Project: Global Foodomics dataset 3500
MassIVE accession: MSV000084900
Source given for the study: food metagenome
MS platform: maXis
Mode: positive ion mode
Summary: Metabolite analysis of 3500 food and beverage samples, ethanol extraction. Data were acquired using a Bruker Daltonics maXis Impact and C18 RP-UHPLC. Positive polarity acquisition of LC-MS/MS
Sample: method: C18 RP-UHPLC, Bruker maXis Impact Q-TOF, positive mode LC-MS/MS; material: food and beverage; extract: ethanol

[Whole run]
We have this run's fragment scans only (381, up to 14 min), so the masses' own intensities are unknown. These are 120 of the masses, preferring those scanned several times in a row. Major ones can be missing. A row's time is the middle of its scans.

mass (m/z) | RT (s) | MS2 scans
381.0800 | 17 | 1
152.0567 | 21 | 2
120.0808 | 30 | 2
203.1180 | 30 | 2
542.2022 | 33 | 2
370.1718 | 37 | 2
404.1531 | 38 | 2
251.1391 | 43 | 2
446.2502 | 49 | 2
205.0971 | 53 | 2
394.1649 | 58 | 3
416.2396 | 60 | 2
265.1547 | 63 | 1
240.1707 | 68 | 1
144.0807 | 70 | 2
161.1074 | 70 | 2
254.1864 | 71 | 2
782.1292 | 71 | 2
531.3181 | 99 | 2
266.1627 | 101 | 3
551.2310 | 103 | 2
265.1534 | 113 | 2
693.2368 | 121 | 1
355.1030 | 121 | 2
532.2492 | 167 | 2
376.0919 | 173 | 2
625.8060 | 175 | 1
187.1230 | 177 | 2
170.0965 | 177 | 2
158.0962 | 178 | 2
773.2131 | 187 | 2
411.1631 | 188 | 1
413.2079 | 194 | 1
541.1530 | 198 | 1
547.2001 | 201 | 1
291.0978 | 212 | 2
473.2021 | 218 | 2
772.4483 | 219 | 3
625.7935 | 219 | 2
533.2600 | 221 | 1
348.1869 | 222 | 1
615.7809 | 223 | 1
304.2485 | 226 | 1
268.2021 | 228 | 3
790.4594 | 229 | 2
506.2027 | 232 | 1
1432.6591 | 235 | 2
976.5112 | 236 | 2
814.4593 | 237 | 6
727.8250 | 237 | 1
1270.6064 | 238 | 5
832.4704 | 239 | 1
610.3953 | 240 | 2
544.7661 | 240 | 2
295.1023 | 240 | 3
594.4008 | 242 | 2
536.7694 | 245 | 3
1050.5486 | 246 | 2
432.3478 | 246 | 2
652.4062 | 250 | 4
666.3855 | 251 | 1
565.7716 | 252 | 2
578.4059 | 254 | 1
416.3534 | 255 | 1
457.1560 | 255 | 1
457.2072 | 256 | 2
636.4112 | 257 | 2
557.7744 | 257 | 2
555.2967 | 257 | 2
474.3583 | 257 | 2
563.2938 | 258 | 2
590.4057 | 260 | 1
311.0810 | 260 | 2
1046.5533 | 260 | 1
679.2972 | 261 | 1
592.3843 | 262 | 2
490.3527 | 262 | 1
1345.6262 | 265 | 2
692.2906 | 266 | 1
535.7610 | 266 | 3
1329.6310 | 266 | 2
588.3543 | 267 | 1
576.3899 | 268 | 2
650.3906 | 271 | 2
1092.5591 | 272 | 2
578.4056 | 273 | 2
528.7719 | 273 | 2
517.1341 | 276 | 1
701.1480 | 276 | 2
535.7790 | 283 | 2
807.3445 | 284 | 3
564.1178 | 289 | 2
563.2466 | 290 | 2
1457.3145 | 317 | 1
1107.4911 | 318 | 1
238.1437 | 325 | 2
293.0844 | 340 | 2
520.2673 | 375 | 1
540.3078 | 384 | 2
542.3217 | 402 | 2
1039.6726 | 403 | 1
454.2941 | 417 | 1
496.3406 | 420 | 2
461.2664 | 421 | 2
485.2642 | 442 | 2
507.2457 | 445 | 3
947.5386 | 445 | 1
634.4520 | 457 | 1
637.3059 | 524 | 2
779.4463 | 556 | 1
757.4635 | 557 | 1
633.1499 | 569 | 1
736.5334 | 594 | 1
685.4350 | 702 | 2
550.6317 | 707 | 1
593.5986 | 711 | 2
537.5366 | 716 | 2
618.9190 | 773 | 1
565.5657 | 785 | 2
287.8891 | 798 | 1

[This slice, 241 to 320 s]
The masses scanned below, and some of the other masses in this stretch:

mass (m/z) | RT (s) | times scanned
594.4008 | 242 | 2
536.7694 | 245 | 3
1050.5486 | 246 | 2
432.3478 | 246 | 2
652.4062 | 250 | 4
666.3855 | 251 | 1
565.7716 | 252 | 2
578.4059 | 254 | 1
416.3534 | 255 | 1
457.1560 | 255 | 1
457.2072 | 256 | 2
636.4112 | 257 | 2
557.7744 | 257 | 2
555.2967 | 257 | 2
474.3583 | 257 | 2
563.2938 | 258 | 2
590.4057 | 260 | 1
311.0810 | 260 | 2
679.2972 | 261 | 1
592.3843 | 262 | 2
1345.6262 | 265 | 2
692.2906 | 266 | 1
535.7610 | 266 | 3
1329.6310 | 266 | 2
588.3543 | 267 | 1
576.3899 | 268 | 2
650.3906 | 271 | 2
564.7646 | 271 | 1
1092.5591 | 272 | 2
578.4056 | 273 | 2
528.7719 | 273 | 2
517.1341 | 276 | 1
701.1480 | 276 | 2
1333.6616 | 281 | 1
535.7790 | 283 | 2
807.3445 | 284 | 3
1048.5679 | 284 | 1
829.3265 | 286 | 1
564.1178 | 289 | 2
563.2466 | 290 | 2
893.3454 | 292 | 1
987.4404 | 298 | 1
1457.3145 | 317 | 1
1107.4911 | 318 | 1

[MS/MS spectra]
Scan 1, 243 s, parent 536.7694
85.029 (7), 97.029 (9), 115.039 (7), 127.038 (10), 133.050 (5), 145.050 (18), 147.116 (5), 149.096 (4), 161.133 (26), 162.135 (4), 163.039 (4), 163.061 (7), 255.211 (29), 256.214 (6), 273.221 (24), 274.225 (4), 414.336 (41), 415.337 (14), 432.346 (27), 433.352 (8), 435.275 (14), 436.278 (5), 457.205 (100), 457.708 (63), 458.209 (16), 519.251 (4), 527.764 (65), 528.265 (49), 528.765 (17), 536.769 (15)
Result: Fragments with one fitting formula: 161.133 C12H17+, 145.050 C6H9O4+, 133.050 C5H9O4+, 115.039 C5H7O3+, 97.029 C5H5O2+.

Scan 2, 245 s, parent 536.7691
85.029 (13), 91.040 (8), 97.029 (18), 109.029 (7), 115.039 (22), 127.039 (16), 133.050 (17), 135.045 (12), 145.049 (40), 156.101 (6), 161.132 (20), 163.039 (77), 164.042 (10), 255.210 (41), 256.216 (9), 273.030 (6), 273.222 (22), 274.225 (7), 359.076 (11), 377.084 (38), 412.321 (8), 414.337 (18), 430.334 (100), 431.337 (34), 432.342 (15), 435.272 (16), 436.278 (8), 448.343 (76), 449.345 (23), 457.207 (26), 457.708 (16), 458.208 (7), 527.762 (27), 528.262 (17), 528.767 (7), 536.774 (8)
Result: Fragments with one fitting formula: 161.132 C12H17+, 145.049 C6H9O4+, 133.050 C5H9O4+, 127.039 C6H7O3+, 115.039 C5H7O3+, 109.029 C6H5O2+, 97.029 C5H5O2+, 85.029 C4H5O2+.

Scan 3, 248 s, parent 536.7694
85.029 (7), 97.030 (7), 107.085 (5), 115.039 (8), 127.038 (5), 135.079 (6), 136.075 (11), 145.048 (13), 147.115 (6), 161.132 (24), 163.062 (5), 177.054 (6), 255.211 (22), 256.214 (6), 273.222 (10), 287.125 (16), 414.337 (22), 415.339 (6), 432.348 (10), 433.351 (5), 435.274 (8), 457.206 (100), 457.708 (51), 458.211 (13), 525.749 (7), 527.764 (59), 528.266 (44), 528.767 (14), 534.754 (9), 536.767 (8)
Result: Fragments with one fitting formula: 161.132 C12H17+, 136.075 C8H10NO+, 115.039 C5H7O3+, 85.029 C4H5O2+.

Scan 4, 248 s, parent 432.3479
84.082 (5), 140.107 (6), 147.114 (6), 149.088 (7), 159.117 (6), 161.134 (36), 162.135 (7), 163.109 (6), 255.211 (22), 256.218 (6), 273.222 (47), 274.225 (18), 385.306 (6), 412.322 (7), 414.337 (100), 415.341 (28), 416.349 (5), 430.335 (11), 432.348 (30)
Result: Ion C27H46NO3+, likely [M+H]+ of C27H45NO3; structure open. Class: Steroids and steroid derivatives. This scan alone may not settle the call.
Candidates for C27H45NO3 [M+H]+, with the chance of each:
CC1CNC2C(C)C3C(CC4C5CCC6CC(O)CCC6(C)C5CCC43C)OC2(O)C1: 32%
CC1CNC2(CC1O)OC1CC3C4CCC5CC(O)CCC5(C)C4CCC3(C)C1C2C: 5%
Peimine, CC1CCC2N(C1)CC1C3CC4C(CC(O)C5CC(O)CCC54C)C3CCC1C2(C)O: 3%
none of these: 60%
Annotated peaks:
432.348: precursor
414.337: C27H44NO2+
273.222: C19H29O+
255.211: C19H27+
159.117: C12H15+
140.107: C8H14NO+

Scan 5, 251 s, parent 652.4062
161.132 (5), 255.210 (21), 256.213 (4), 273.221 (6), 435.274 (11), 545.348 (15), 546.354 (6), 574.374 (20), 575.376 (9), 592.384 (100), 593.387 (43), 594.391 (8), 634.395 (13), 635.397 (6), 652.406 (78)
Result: Ion C35H58NO10+, likely [M+H]+ of C35H57NO10; structure open.
Candidates for C35H57NO10 [M+H]+, with the chance of each:
CC(=O)OC1CC(CO)CNC12OC1CC3C4CCC5CC(OC6OC(CO)C(O)C(O)C6O)CCC5(C)C4CCC3(C)C1C2C (in silico): 21%
none of these: 79%
Annotated peaks:
652.406: precursor
634.395: C35H56NO9+
592.384: C33H54NO8+
574.374: C33H52NO7+
545.348: C32H49O7+
435.274: C25H39O6+
273.221: C19H29O+
255.210: C19H27+
161.132: C12H17+

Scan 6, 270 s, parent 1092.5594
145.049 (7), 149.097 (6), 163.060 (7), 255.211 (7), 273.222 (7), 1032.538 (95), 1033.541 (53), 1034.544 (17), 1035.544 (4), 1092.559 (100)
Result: Tentative composition C52H86NO23+.
Candidates for C52H85NO23 [M+H]+, with the chance of each:
CC(=O)OC1CC(C)CNC12OC1CC3C4CCC5CC(OC6OC(CO)C(OC7OC(CO)C(O)C(OC8OCC(O)C(O)C8O)C7OC7OC(CO)C(O)C(O)C7O)C(O)C6O)CCC5(C)C4CCC3(C)C1C2C: 40%
none of these: 60%
Annotated peaks:
1092.559: precursor
1032.538: C50H82NO21+
273.222: C19H29O+
255.211: C19H27+
163.060: C6H11O5+
149.097: C10H13O+
145.049: C6H9O4+

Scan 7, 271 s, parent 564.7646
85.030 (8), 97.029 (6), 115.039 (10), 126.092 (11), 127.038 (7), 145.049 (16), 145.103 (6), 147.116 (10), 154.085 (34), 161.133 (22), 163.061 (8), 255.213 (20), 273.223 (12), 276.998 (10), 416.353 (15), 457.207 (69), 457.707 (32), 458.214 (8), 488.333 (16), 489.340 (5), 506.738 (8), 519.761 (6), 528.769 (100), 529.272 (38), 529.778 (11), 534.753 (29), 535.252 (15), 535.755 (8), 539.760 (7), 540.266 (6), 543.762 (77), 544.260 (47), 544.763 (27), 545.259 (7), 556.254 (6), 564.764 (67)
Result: Precursor loses CH2O to 534.753. Fragments with one fitting formula: 147.116 C11H15+, 115.039 C5H7O3+.

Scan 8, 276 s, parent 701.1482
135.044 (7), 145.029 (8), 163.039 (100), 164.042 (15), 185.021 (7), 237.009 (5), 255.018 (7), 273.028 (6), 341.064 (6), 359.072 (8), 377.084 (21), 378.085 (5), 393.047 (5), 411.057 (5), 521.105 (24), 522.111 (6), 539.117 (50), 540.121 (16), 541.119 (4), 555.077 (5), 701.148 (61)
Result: [M+Na]+ of C34H30O15; best candidate, uncertain: 3,4,5-tricaffeoylquinic acid, O=C(C=Cc1ccc(O)c(O)c1)OC1CC(O)(C(=O)O)CC(OC(=O)C=Cc2ccc(O)c(O)c2)C1OC(=O)C=Cc1ccc(O)c(O)c1. Class: Organooxygen compounds.
Candidates for C34H30O15 [M+Na]+, with the chance of each:
3,4,5-tricaffeoylquinic acid, O=C(C=Cc1ccc(O)c(O)c1)OC1CC(O)(C(=O)O)CC(OC(=O)C=Cc2ccc(O)c(O)c2)C1OC(=O)C=Cc1ccc(O)c(O)c1: 52%
1,3,5-Tricaffeoylquinic acid, O=C(C=Cc1ccc(O)c(O)c1)OC1CC(OC(=O)C=Cc2ccc(O)c(O)c2)(C(=O)O)CC(OC(=O)C=Cc2ccc(O)c(O)c2)C1O: 11%
O=C(C=Cc1ccc(O)c(O)c1)OC1CC(OC(=O)C=Cc2ccc(O)c(O)c2)(C(=O)O)CC(O)C1OC(=O)C=Cc1ccc(O)c(O)c1: 5%
O=C(C=Cc1ccc(O)c(O)c1)OC1CCC(O)(C(=O)O)C(OC(=O)C=Cc2ccc(O)c(O)c2)C1OC(=O)C=Cc1ccc(O)c(O)c1: 5%
none of these: 27%
Annotated peaks:
701.148: precursor
555.077: C26H19O14+
521.105: C25H22NaO11+
377.084: C16H18NaO9+
341.064: C16H14NaO7+
185.021: C9H6NaO3+
163.039: C9H7O3+
145.029: C9H5O2+
135.044: C8H7O2+

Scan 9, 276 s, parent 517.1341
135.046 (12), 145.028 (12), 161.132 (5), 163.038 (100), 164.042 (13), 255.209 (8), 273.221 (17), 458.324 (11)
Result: [M+H]+ of C25H24O12; a weak lead is 6'-Malonyl Ononin, COc1ccc(-c2coc3cc(OC4OC(COC(=O)CC(=O)O)C(O)C(O)C4O)ccc3c2=O)cc1 or something close to it. This scan alone may not settle the call.
Annotated peaks:
163.038: C9H7O3+
161.132: C12H17+
145.028: C9H5O2+

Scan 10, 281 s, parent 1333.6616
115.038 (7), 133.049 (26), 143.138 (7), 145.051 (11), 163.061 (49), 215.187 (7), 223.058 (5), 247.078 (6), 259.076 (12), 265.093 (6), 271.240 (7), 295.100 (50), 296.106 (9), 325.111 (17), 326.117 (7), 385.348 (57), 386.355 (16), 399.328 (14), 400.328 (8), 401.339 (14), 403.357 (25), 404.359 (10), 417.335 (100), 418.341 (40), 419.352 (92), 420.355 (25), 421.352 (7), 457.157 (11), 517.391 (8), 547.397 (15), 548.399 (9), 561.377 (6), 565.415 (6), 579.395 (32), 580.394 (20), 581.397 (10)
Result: Tentative composition C64H90N14NaO16+. This ion alone may not settle the call.
Annotated peaks:
419.352: C27H47O3+
403.357: C27H47O2+
399.328: C15H40N10NaO+
386.355: C27H46O+•
385.348: C15H42N10Na+
265.093: C11H13N4O4+
215.187: C10H23N4O+
145.051: C7H5N4+

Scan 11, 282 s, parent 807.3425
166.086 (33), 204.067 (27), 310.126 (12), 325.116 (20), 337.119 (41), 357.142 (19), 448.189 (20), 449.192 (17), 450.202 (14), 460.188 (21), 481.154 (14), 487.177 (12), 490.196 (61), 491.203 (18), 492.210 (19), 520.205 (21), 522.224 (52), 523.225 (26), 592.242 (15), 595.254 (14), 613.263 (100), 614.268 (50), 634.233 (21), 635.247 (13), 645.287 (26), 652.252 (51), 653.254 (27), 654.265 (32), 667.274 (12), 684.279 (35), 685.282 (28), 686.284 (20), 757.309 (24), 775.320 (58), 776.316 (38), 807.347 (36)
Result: [M+H]+ of C41H50N4O13; a weak lead is C=CC1=C(C)C(Cc2[nH]c(C3c4[nH]c(Cc5[nH]c(C=O)c(C)c5CCOC5OC(CO)C(O)C(O)C5O)c(C)c4C(=O)C3C(=O)OC)c(CCC(=O)O)c2C)NC1=O or something close to it. Class: Tetrapyrroles and derivatives.
Annotated peaks:
807.347: precursor
775.320: C40H47N4O12+
757.309: C40H45N4O11+
686.284: C38H42N2O10+•
685.282: C34H43N3O12+•
684.279: C39H42NO10+
667.274: C36H43O12+
654.265: C33H40N3O11+
645.287: C32H43N3O11+•
613.263: C33H41O11+
592.242: C32H36N2O9+•
522.224: C28H32N3O7+
520.205: C25H32N2O10+•
492.210: C24H32N2O9+•
491.203: C24H31N2O9+
490.196: C27H28N3O6+
487.177: C29H27O7+
481.154: C17H27N3O13+•
450.202: C25H28N3O5+
449.192: C22H29N2O8+
325.116: C15H19NO7+•
204.067: C14H8N2+•
166.086: C9H12NO2+

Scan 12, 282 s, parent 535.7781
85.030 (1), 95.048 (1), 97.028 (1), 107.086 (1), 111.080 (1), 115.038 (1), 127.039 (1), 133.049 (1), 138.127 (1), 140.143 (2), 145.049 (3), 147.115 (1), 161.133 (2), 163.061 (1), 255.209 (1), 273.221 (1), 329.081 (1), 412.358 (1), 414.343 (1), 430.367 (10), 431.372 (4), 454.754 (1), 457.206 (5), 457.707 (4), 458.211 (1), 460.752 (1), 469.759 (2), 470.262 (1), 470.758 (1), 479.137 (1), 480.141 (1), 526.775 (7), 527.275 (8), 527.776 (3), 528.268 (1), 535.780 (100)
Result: Fragments with one fitting formula: 161.133 C12H17+, 140.143 C9H18N+, 138.127 C9H16N+, 127.039 C6H7O3+, 111.080 C7H11O+, 97.028 C5H5O2+.

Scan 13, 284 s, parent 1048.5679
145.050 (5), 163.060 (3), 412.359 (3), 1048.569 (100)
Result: Tentative composition C51H86NO21+.
Annotated peaks:
1048.569: precursor
412.359: C28H46NO+
163.060: C6H11O5+
145.050: C6H9O4+

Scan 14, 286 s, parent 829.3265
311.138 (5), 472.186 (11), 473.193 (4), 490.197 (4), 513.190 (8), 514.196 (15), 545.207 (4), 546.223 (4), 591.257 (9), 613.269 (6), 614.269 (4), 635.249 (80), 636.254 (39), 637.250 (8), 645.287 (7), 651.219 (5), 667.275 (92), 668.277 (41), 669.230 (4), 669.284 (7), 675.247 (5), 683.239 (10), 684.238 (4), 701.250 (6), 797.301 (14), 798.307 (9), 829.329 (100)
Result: Appears at about the same time as scan 11, and the two masses fit one molecule, C41H50N4O13, as [M+H]+ there and [M+Na]+ here. The ion is then C41H50N4NaO13+.
Candidates for C41H50N4O13 [M+Na]+, with the chance of each:
C=CC1=C(C)C(Cc2[nH]c(C3c4[nH]c(Cc5[nH]c(C=O)c(C)c5CCOC5OC(CO)C(O)C(O)C5O)c(C)c4C(=O)C3C(=O)OC)c(CCC(=O)O)c2C)NC1=O: 17%
none of these: 83%
Annotated peaks:
829.329: precursor
797.301: C40H46N4NaO12+
490.197: C27H28N3O6+

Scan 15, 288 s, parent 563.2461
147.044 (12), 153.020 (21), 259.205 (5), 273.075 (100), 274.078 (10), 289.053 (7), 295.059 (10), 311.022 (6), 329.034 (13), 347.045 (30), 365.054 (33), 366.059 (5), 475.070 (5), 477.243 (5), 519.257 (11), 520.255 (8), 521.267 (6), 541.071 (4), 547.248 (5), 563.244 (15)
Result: Ion C27H40NaO11+, likely [M+Na]+ of C27H40O11; structure open. This ion alone may not settle the call.
Annotated peaks:
563.244: precursor
519.257: C26H40NaO9+
295.059: C17H11O5+
289.053: C9H14NaO9+
273.075: C15H13O5+
259.205: C18H27O+
147.044: C9H7O2+

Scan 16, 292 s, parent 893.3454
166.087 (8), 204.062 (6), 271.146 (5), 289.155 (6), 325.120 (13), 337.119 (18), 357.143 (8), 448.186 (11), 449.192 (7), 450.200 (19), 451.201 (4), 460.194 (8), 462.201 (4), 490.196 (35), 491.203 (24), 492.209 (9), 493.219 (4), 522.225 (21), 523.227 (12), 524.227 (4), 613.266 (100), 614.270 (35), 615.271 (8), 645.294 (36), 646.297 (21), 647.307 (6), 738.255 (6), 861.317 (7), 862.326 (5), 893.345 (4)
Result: Ion C44H53N4O16+, likely [M+H]+ of C44H52N4O16; structure open. Class: Tetrapyrroles and derivatives.
Candidates for C44H52N4O16 [M+H]+, with the chance of each:
C=CC1=C(C)C(Cc2[nH]c(C3c4[nH]c(Cc5[nH]c(C=O)c(C)c5CCOC5OC(COC(=O)CC(=O)O)C(O)C(O)C5O)c(C)c4C(=O)C3C(=O)OC)c(CCC(=O)O)c2C)NC1=O (in silico): 15%
none of these: 85%
Annotated peaks:
893.345: precursor
861.317: C43H49N4O15+
738.255: C41H40NO12+
646.297: C32H44N3O11+
645.294: C40H41N2O6+
523.227: C25H35N2O10+
493.219: C24H33N2O9+
491.203: C24H31N2O9+
490.196: C27H28N3O6+
462.201: C26H28N3O5+
450.200: C22H30N2O8+•
449.192: C22H29N2O8+
448.186: C25H26N3O5+
357.143: C19H21N2O5+
325.120: C21H15N3O+•
289.155: C16H21N2O3+
204.062: C6H10N3O5+
166.087: C9H12NO2+

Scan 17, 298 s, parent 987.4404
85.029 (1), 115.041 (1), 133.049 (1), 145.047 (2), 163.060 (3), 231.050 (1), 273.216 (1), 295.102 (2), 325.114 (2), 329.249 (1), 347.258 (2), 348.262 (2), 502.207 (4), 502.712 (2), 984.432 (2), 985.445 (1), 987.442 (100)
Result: Composition C45H72NaO22+; not identified further. This ion alone may not settle the call.

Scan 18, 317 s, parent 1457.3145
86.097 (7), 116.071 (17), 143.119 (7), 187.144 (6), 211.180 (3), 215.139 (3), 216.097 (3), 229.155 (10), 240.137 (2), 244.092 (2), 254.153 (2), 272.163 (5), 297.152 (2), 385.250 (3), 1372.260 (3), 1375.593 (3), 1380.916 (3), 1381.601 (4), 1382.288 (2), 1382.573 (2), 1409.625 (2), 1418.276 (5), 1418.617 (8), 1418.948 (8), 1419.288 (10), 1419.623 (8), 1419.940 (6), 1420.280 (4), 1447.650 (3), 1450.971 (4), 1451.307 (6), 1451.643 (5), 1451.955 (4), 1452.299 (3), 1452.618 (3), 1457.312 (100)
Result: Fragments with one fitting formula: 116.071 C5H10NO2+, 86.097 C5H12N+.

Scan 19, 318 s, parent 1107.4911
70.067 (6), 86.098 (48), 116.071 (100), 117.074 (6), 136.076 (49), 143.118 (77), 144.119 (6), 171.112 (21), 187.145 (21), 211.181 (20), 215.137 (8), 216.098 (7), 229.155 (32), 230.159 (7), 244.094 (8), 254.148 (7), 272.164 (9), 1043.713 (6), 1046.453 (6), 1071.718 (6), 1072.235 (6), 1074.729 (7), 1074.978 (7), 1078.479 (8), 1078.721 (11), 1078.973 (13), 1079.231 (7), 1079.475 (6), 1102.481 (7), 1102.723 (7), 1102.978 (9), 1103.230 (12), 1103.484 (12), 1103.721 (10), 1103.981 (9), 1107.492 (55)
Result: Fragments with one fitting formula: 143.118 C7H15N2O+, 136.076 C8H10NO+, 116.071 C5H10NO2+.

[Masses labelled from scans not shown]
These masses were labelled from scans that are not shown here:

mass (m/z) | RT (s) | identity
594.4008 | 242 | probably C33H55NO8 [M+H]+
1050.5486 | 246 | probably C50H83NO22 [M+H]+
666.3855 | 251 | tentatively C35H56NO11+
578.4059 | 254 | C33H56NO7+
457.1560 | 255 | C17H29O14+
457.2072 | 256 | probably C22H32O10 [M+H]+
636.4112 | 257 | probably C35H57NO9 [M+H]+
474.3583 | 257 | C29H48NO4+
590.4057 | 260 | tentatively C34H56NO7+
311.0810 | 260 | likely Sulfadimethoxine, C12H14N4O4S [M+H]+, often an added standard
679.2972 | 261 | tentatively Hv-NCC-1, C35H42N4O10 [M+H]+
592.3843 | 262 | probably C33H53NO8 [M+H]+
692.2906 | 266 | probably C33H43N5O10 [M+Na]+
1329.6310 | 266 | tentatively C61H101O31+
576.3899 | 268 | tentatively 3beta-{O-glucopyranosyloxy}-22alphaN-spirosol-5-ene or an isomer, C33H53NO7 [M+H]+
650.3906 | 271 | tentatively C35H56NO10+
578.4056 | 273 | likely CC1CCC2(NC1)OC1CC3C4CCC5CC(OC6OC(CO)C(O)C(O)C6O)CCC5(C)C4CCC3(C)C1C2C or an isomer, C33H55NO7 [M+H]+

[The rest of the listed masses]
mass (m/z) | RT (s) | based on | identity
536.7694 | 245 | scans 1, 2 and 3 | unassigned
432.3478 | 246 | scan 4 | probably C27H45NO3 [M+H]+
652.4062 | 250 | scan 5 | probably C35H57NO10 [M+H]+
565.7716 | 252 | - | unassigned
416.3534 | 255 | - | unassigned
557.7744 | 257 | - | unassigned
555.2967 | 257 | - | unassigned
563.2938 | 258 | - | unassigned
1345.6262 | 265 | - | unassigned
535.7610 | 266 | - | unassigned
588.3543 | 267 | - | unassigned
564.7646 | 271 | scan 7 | unassigned
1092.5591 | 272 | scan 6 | tentatively C52H86NO23+
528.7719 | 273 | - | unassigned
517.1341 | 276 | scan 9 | tentatively 6'-Malonyl Ononin or an isomer, C25H24O12 [M+H]+
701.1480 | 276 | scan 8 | tentatively 3,4,5-tricaffeoylquinic acid, C34H30O15 [M+Na]+
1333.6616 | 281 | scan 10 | tentatively C64H90N14NaO16+
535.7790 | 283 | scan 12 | unassigned
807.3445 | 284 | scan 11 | tentatively C=CC1=C(C)C(Cc2[nH]c(C3c4[nH]c(Cc5[nH]c(C=O)c(C)c5CCOC5OC(CO)C(O)C(O)C5O)c(C)c4C(=O)C3C(=O)OC)c(CCC(=O)O)c2C)NC1=O or an isomer, C41H50N4O13 [M+H]+
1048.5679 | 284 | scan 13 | tentatively C51H86NO21+
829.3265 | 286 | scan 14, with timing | probably [M+Na]+ of the molecule that gives 807.3445 (C41H50N4O13)
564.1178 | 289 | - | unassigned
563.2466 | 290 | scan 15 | probably C27H40O11 [M+Na]+
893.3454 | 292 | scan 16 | probably C44H52N4O16 [M+H]+
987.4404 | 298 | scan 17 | probably C45H72NaO22+
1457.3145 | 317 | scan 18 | unassigned
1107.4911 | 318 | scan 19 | unassigned

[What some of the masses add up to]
- At 284 s, 2 masses probably come from one molecule, tentatively C=CC1=C(C)C(Cc2[nH]c(C3c4[nH]c(Cc5[nH]c(C=O)c(C)c5CCOC5OC(CO)C(O)C(O)C5O)c(C)c4C(=O)C3C(=O)OC)c(CCC(=O)O)c2C)NC1=O or an isomer (C41H50N4O13): 807.3445 [M+H]+ and 829.3265 [M+Na]+.